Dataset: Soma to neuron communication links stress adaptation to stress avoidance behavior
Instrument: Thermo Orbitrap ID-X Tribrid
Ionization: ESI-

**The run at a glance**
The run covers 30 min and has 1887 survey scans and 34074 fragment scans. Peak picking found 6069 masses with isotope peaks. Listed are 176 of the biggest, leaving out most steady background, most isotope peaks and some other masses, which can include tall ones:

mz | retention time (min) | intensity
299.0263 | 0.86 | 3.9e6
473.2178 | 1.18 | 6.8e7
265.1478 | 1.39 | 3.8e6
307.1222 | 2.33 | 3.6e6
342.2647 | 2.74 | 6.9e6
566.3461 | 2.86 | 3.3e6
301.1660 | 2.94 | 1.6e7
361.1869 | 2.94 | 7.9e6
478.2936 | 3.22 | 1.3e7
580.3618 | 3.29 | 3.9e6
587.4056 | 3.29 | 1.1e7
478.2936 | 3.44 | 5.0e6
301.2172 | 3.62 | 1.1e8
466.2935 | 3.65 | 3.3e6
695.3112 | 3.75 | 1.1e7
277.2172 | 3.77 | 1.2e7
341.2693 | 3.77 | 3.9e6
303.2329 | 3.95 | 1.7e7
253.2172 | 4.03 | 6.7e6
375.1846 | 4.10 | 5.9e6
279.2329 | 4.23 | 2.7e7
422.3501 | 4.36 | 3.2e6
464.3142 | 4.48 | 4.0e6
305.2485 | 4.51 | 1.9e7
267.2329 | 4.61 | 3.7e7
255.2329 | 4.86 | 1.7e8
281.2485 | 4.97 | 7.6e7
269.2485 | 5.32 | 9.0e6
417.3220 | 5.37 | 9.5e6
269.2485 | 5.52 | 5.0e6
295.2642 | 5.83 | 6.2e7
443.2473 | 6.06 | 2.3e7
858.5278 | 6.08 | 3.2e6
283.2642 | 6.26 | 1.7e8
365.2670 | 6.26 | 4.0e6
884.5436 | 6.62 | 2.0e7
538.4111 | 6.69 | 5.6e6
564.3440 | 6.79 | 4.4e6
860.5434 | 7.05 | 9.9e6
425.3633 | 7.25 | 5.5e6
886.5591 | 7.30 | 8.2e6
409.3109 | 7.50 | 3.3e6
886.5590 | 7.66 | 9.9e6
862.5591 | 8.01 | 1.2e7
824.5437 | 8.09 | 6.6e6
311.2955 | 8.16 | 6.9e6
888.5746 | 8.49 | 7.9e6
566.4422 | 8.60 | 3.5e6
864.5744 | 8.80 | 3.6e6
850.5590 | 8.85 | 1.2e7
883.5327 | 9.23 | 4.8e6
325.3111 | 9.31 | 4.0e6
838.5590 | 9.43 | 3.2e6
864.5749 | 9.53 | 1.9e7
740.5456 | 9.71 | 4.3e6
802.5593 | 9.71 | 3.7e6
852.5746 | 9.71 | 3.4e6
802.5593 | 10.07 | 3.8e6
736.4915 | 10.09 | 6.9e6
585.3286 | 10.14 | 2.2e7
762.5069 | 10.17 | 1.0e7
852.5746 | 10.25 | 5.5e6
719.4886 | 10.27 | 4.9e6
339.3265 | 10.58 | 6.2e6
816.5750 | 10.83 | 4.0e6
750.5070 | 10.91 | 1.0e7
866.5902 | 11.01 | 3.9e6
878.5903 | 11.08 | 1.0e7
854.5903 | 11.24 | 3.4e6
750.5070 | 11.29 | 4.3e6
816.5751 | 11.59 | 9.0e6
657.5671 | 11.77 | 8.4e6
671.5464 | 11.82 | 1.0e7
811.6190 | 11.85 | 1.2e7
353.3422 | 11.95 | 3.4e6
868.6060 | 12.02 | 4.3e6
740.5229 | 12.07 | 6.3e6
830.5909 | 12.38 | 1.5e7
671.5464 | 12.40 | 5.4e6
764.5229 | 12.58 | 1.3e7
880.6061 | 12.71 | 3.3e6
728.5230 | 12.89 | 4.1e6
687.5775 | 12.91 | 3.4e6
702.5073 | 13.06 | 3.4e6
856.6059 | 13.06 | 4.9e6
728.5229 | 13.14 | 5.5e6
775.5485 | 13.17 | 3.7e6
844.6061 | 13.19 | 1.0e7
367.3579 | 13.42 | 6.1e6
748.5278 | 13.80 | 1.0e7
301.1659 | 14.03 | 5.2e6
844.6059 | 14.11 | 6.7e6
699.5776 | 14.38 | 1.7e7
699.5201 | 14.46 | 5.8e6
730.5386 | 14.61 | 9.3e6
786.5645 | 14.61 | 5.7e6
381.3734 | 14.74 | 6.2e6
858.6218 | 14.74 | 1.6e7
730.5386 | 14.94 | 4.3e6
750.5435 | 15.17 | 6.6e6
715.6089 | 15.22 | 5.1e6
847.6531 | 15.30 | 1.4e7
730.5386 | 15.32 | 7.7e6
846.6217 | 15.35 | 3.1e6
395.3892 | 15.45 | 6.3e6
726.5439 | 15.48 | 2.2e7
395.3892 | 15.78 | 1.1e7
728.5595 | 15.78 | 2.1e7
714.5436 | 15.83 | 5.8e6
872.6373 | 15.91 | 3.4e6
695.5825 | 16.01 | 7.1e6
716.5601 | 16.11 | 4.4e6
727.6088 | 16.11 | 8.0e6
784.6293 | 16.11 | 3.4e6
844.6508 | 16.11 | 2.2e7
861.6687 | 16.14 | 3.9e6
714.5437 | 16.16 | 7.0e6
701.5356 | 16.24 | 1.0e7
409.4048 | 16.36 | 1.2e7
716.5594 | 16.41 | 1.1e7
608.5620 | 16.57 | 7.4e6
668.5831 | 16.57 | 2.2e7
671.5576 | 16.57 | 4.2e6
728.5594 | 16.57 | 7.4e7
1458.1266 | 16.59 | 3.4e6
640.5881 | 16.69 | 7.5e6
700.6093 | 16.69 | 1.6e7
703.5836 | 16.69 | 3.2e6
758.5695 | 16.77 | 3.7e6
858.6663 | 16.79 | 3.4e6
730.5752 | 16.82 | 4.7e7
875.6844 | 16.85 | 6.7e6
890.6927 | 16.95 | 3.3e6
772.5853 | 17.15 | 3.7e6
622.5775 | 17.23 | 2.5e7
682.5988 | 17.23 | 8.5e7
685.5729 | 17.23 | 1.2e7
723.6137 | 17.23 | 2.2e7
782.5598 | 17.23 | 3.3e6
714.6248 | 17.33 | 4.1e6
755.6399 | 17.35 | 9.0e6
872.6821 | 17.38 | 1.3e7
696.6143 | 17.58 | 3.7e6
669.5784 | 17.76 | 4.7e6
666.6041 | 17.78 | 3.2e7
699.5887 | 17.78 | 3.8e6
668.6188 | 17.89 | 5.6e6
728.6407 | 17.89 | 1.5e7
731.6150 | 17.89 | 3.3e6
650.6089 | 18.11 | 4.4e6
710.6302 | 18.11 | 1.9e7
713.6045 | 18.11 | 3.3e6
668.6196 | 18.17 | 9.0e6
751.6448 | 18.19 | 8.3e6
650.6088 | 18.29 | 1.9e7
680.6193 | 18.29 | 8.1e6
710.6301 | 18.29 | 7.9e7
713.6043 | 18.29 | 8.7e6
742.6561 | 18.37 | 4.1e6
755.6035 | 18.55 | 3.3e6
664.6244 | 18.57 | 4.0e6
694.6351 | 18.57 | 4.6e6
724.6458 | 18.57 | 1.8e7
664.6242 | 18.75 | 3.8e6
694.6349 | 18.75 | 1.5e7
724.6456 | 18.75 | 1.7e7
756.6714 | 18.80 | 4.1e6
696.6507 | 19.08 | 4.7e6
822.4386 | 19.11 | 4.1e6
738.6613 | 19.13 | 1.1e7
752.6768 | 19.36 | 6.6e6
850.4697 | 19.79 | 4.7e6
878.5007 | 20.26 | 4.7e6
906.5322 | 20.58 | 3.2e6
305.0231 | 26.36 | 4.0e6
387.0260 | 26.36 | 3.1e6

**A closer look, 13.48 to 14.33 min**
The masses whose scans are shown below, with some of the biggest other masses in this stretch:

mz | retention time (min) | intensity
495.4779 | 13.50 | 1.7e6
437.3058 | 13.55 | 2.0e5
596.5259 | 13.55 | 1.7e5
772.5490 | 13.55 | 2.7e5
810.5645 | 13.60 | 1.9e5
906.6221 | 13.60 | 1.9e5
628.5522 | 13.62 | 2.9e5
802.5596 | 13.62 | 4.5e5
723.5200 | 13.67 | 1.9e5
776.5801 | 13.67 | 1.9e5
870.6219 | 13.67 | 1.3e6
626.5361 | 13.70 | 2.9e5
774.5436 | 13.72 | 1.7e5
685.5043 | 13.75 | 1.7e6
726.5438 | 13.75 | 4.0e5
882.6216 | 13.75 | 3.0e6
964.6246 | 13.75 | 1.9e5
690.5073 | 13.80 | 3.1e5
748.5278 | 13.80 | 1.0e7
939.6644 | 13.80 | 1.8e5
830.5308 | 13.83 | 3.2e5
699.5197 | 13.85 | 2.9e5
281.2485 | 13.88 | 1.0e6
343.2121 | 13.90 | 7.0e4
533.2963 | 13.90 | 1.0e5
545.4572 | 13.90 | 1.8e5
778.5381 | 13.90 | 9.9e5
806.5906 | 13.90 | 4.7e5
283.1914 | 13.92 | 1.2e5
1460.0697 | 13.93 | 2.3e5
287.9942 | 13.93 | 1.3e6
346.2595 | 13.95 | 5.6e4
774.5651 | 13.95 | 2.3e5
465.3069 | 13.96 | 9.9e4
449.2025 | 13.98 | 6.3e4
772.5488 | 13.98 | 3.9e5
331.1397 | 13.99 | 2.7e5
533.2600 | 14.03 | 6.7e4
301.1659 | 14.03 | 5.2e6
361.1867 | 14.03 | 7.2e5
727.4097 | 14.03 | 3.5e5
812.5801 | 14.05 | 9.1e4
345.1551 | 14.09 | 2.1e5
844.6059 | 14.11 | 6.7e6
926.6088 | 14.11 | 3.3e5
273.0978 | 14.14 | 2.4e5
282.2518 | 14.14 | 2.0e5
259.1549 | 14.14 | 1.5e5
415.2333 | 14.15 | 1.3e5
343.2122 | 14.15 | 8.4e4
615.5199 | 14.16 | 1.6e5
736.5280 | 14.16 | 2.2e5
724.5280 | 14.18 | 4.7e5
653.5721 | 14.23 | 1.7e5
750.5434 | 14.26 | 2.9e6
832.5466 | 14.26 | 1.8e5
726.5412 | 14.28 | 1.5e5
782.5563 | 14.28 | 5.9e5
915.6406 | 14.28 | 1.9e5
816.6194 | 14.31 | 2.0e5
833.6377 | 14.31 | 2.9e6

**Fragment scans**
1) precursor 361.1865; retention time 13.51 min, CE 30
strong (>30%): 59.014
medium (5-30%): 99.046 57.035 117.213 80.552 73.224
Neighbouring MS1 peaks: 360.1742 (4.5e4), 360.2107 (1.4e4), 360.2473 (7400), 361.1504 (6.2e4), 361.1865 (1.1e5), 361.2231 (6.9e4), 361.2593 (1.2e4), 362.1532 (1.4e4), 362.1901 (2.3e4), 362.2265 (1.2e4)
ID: Ion formula C17H29O8-; adduct and structure open. The spectrum may be mixed.
Peak formulas, by exact mass:
  57.035 C3H5O-
  59.014 C2H3O2-
  99.046 C5H7O2-

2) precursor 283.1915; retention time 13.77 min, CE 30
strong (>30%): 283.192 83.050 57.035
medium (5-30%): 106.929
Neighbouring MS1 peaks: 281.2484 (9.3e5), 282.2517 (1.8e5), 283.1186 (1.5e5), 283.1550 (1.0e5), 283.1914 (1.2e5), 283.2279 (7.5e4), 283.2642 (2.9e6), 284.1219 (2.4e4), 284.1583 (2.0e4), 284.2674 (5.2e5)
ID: Best ion formula, uncertain: C16H27O4-. The spectrum may be mixed.
Peak formulas, by exact mass:
  57.035 C3H5O-
  83.050 C5H7O-
  283.192 precursor
Ranked candidates for C16H28O4 [M-H]-:
  0.17 Koninginin A, CCCCCCC1OC23OC1CCC2C(O)CCC3O
  0.83 none of these

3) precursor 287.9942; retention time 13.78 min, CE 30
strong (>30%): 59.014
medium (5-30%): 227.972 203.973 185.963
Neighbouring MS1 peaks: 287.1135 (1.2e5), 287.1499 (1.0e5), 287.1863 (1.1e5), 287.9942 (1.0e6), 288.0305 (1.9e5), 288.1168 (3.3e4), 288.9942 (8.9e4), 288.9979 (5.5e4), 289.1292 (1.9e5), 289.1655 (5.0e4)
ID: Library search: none. Candidate ion formulas, none certain: C8H8N3O5P2-, score 0.39; C6H11NO8PS-, score 0.11. Mass differences fit C2H4O2 to 227.972.

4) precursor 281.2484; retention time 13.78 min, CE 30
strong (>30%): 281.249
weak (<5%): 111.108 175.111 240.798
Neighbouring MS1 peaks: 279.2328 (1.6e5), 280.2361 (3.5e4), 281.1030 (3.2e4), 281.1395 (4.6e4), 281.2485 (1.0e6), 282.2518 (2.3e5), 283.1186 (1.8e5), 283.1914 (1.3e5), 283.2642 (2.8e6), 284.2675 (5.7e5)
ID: Best ion formula, uncertain: C18H33O2-. A better scan would help confirm this.

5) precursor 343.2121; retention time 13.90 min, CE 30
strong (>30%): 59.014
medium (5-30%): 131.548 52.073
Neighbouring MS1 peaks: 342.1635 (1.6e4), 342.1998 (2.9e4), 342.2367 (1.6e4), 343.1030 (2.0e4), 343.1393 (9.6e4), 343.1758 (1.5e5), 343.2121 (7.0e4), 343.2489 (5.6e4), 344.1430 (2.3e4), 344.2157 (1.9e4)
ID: Ion formula C18H31O6-; adduct and structure open. A better scan would help confirm this. The spectrum may be mixed.
Peak formulas, by exact mass:
  59.014 C2H3O2-

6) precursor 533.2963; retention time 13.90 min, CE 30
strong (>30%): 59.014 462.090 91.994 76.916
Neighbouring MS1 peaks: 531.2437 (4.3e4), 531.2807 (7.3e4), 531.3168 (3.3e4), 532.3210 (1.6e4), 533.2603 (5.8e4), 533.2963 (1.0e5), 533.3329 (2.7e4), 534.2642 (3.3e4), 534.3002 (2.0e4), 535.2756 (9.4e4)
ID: Best ion formula, uncertain: C26H45O11-. This ion alone may not settle the call. Much of the strong signal is not assigned to this ion.

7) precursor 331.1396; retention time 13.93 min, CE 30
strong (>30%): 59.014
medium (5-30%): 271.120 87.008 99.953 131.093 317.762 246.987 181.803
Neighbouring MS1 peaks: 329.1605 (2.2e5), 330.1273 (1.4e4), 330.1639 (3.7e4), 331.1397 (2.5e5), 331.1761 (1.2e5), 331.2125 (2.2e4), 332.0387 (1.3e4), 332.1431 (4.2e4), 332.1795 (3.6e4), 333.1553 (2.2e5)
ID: Ion formula C15H23O8-; adduct and structure open. A better scan would help confirm this.
Peak formulas, by exact mass:
  59.014 C2H3O2-
  87.008 C3H3O3-

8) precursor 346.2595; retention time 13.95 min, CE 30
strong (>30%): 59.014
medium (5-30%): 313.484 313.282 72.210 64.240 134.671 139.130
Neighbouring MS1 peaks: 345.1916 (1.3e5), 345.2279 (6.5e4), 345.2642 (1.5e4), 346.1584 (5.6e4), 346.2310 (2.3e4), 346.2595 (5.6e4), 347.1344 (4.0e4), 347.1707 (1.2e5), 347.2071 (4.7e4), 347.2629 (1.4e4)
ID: Ion formula C18H36NO5-; adduct and structure open. The spectrum may be mixed.
Peak formulas, by exact mass:
  59.014 C2H3O2-

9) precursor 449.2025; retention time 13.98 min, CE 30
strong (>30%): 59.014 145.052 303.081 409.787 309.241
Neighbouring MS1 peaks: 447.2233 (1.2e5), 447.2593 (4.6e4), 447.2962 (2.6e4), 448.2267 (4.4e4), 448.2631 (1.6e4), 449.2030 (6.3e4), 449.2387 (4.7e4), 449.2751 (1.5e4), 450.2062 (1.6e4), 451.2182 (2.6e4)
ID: Best ion formula, uncertain: C20H33O11-. This ion alone may not settle the call. Much of the strong signal is not assigned to this ion.

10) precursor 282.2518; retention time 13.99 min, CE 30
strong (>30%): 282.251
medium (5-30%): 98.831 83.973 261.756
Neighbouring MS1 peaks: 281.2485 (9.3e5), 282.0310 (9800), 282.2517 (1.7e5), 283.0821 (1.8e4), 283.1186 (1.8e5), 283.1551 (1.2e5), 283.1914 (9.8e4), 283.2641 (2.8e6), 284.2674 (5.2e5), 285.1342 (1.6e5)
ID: Best ion formula, uncertain: C18H33O2-. What was isolated is the M+1 isotope of that ion.

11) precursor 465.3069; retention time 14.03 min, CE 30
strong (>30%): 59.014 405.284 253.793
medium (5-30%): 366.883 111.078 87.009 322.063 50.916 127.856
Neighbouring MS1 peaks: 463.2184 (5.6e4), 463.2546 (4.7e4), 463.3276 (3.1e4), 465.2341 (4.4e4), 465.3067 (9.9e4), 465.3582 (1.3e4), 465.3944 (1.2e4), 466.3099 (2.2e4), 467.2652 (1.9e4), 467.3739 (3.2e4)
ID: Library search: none. No confident formula.

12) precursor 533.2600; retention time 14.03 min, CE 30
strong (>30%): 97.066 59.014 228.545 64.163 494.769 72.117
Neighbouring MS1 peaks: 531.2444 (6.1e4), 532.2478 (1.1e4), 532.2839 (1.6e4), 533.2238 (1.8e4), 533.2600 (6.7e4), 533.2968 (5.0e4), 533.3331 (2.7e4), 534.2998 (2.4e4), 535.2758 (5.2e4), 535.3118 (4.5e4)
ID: Best ion formula, uncertain: C25H41O12-. This ion alone may not settle the call. Much of the strong signal is not assigned to this ion. The spectrum may be mixed.

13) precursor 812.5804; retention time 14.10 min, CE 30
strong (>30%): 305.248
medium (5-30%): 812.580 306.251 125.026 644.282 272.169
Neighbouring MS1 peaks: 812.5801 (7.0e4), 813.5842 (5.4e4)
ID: Likely the lipid PC O-36:4 (C44H82NO7P, [M+HCOO]-).
Peak formulas, by exact mass:
  305.248 C20H33O2-
  812.580 precursor

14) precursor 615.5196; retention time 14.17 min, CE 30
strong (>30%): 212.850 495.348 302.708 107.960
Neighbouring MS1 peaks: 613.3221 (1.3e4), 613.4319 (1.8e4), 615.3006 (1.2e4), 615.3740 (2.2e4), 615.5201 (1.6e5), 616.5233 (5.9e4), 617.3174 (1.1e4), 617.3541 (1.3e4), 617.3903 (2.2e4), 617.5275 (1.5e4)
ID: Reads as inorganic or metal-containing ion.

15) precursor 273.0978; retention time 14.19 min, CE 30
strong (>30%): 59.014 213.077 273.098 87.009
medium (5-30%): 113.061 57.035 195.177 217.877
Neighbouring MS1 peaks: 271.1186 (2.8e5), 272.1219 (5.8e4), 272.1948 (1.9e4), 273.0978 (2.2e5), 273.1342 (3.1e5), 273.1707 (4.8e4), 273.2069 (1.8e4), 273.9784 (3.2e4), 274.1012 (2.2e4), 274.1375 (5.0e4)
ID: Ion formula C12H17O7-; adduct and structure open.
Peak formulas, by exact mass:
  57.035 C3H5O-
  59.014 C2H3O2-
  87.009 C3H3O3-
  113.061 C6H9O2-
  213.077 C10H13O5-
  273.098 precursor

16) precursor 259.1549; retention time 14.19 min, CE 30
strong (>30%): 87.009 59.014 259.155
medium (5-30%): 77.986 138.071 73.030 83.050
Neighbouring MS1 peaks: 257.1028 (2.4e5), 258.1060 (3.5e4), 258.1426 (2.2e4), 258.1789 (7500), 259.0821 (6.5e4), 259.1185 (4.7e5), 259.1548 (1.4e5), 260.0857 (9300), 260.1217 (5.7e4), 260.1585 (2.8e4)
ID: Ion formula C13H23O5-; adduct and structure open.
Peak formulas, by exact mass:
  59.014 C2H3O2-
  73.030 C3H5O2-
  83.050 C5H7O-
  87.009 C3H3O3-
  259.155 precursor

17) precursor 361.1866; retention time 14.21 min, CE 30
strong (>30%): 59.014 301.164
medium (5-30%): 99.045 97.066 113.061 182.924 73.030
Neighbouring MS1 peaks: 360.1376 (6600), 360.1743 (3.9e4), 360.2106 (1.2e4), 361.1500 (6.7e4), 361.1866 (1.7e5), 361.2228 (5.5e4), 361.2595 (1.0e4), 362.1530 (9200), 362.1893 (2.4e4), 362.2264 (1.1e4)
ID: Ion formula C17H29O8-; adduct and structure open.
Peak formulas, by exact mass:
  59.014 C2H3O2-
  73.030 C3H5O2-
  97.066 C6H9O-
  99.045 C5H7O2-
  113.061 C6H9O2-

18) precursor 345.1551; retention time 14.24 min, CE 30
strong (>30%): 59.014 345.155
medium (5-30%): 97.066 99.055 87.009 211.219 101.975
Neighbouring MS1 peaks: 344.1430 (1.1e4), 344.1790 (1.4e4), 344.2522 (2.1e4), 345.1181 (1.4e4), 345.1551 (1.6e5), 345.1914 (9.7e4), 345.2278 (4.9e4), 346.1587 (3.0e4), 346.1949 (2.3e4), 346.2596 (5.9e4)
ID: Best ion formula, uncertain: C16H25O8-.
Peak formulas, by exact mass:
  59.014 C2H3O2-
  87.009 C3H3O3-
  97.066 C6H9O-
  345.155 precursor

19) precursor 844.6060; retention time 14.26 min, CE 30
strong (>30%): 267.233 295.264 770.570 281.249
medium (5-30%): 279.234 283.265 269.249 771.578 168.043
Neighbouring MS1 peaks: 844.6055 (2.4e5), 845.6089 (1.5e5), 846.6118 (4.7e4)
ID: Fragments are those of a phosphatidylcholine. Mass fits PC 17:1_19:1, C44H84NO8P, as [M+CH3COO]-. Double-bond positions are not determined.
Peak formulas, by exact mass:
  168.043 C4H11NO4P-
  267.233 C17H31O2-
  269.249 C17H33O2-
  281.249 C18H33O2-
  295.264 C19H35O2-
  770.570 C43H81NO8P-

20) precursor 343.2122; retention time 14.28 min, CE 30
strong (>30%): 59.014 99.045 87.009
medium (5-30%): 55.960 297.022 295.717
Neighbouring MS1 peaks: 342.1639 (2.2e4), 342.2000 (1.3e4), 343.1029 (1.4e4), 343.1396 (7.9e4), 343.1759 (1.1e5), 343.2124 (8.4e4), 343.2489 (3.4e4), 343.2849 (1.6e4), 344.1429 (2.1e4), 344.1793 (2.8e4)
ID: Ion formula C18H31O6-; adduct and structure open.
Peak formulas, by exact mass:
  59.014 C2H3O2-
  87.009 C3H3O3-
  99.045 C5H7O2-

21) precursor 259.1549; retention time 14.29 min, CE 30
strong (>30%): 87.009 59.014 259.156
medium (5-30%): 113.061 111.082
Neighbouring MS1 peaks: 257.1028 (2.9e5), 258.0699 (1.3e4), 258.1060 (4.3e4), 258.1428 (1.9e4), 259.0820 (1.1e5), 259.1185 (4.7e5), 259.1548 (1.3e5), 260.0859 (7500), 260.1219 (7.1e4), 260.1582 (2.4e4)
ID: Ion formula C13H23O5-; adduct and structure open.
Peak formulas, by exact mass:
  59.014 C2H3O2-
  87.009 C3H3O3-
  111.082 C7H11O-
  113.061 C6H9O2-
  259.156 precursor

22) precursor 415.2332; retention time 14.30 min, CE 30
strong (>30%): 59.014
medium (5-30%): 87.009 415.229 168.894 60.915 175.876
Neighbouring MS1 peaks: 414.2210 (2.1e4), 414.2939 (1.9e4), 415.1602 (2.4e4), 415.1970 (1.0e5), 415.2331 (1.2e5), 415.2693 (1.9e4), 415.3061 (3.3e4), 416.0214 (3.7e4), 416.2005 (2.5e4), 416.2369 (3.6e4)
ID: Ion formula C21H35O8-; adduct and structure open.
Peak formulas, by exact mass:
  59.014 C2H3O2-
  87.009 C3H3O3-
  415.229 precursor

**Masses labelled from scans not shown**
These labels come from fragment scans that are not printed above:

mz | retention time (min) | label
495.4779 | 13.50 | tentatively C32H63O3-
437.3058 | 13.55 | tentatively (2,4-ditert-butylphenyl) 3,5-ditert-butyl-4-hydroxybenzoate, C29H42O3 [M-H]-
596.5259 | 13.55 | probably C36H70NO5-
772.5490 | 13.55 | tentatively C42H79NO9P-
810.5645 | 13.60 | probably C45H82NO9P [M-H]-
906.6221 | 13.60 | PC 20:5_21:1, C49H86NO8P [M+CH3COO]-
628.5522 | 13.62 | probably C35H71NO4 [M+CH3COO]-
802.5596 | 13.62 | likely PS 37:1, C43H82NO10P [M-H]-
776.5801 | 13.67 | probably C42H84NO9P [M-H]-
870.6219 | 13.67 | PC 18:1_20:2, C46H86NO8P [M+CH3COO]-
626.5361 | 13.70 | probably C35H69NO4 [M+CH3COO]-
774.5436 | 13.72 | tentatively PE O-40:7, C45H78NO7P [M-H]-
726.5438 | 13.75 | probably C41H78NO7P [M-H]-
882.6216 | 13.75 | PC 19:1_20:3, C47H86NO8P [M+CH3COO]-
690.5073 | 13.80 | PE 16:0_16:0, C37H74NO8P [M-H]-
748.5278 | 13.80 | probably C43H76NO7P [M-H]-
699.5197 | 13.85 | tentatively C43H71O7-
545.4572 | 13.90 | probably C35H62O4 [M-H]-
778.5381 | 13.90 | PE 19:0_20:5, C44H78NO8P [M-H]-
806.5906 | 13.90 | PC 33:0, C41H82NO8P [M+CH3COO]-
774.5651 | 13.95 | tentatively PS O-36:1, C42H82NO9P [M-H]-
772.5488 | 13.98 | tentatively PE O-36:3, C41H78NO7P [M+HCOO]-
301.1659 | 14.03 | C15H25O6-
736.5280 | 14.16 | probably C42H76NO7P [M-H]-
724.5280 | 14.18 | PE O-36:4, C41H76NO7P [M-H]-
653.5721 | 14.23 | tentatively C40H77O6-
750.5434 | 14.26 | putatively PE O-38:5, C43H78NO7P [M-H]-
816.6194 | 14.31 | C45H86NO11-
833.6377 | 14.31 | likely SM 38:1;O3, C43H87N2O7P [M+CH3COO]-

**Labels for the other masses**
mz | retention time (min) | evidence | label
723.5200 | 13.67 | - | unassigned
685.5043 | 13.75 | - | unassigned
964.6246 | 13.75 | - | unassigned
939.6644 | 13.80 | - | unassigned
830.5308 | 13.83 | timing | probably [M-H+CH3COONa]- of the molecule that gives 748.5278 (C43H76NO7P)
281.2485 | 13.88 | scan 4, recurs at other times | tentatively C18H33O2- (perhaps background, or a peak's tail)
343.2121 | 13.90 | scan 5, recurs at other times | probably C18H31O6- (the spectrum may be mixed) (perhaps background, or a peak's tail)
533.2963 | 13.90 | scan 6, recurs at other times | tentatively C26H45O11- (the spectrum may be mixed) (perhaps background, or a peak's tail)
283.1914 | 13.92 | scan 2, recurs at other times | tentatively C16H27O4- (the spectrum may be mixed) (perhaps background, or a peak's tail)
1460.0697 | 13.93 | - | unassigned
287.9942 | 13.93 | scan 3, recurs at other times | unassigned (perhaps background, or a peak's tail)
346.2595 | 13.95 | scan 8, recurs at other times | C18H36NO5- (the spectrum may be mixed) (perhaps background, or a peak's tail)
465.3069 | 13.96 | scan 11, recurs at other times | unassigned (perhaps background, or a peak's tail)
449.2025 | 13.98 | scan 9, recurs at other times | tentatively C20H33O11- (the spectrum may be mixed) (perhaps background, or a peak's tail)
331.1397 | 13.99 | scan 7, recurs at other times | probably C15H23O8- (perhaps background, or a peak's tail)
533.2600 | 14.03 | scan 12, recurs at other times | tentatively C25H41O12- (the spectrum may be mixed) (perhaps background, or a peak's tail)
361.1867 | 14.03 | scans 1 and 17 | C17H29O8- (the spectrum may be mixed)
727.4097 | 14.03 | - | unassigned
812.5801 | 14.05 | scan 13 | likely PC O-36:4, C44H82NO7P [M+HCOO]-
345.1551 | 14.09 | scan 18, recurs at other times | tentatively C16H25O8- (perhaps background, or a peak's tail)
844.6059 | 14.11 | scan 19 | PC 17:1_19:1, C44H84NO8P [M+CH3COO]-
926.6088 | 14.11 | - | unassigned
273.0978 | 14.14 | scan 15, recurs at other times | C12H17O7- (perhaps background, or a peak's tail)
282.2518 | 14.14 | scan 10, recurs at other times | perhaps an isotope peak of C18H33O2- (perhaps background, or a peak's tail)
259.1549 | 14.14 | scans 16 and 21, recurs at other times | C13H23O5- (perhaps background, or a peak's tail)
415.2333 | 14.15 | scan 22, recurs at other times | C21H35O8- (perhaps background, or a peak's tail)
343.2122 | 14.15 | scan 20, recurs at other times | C18H31O6- (perhaps background, or a peak's tail)
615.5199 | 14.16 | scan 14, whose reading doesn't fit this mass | unassigned
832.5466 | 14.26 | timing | probably [M-H+CH3COONa]- of the molecule that gives 750.5434 (putatively PE O-38:5)
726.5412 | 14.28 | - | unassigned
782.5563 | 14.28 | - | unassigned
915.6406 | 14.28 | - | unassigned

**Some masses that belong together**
- At 13.80 min, 2 masses probably come from one molecule, C43H76NO7P: 748.5278 [M-H]- and 830.5308 [M-H+CH3COONa]-.
- At 14.26 min, 2 masses probably come from one molecule, putatively PE O-38:5 (C43H78NO7P): 750.5434 [M-H]- and 832.5466 [M-H+CH3COONa]-.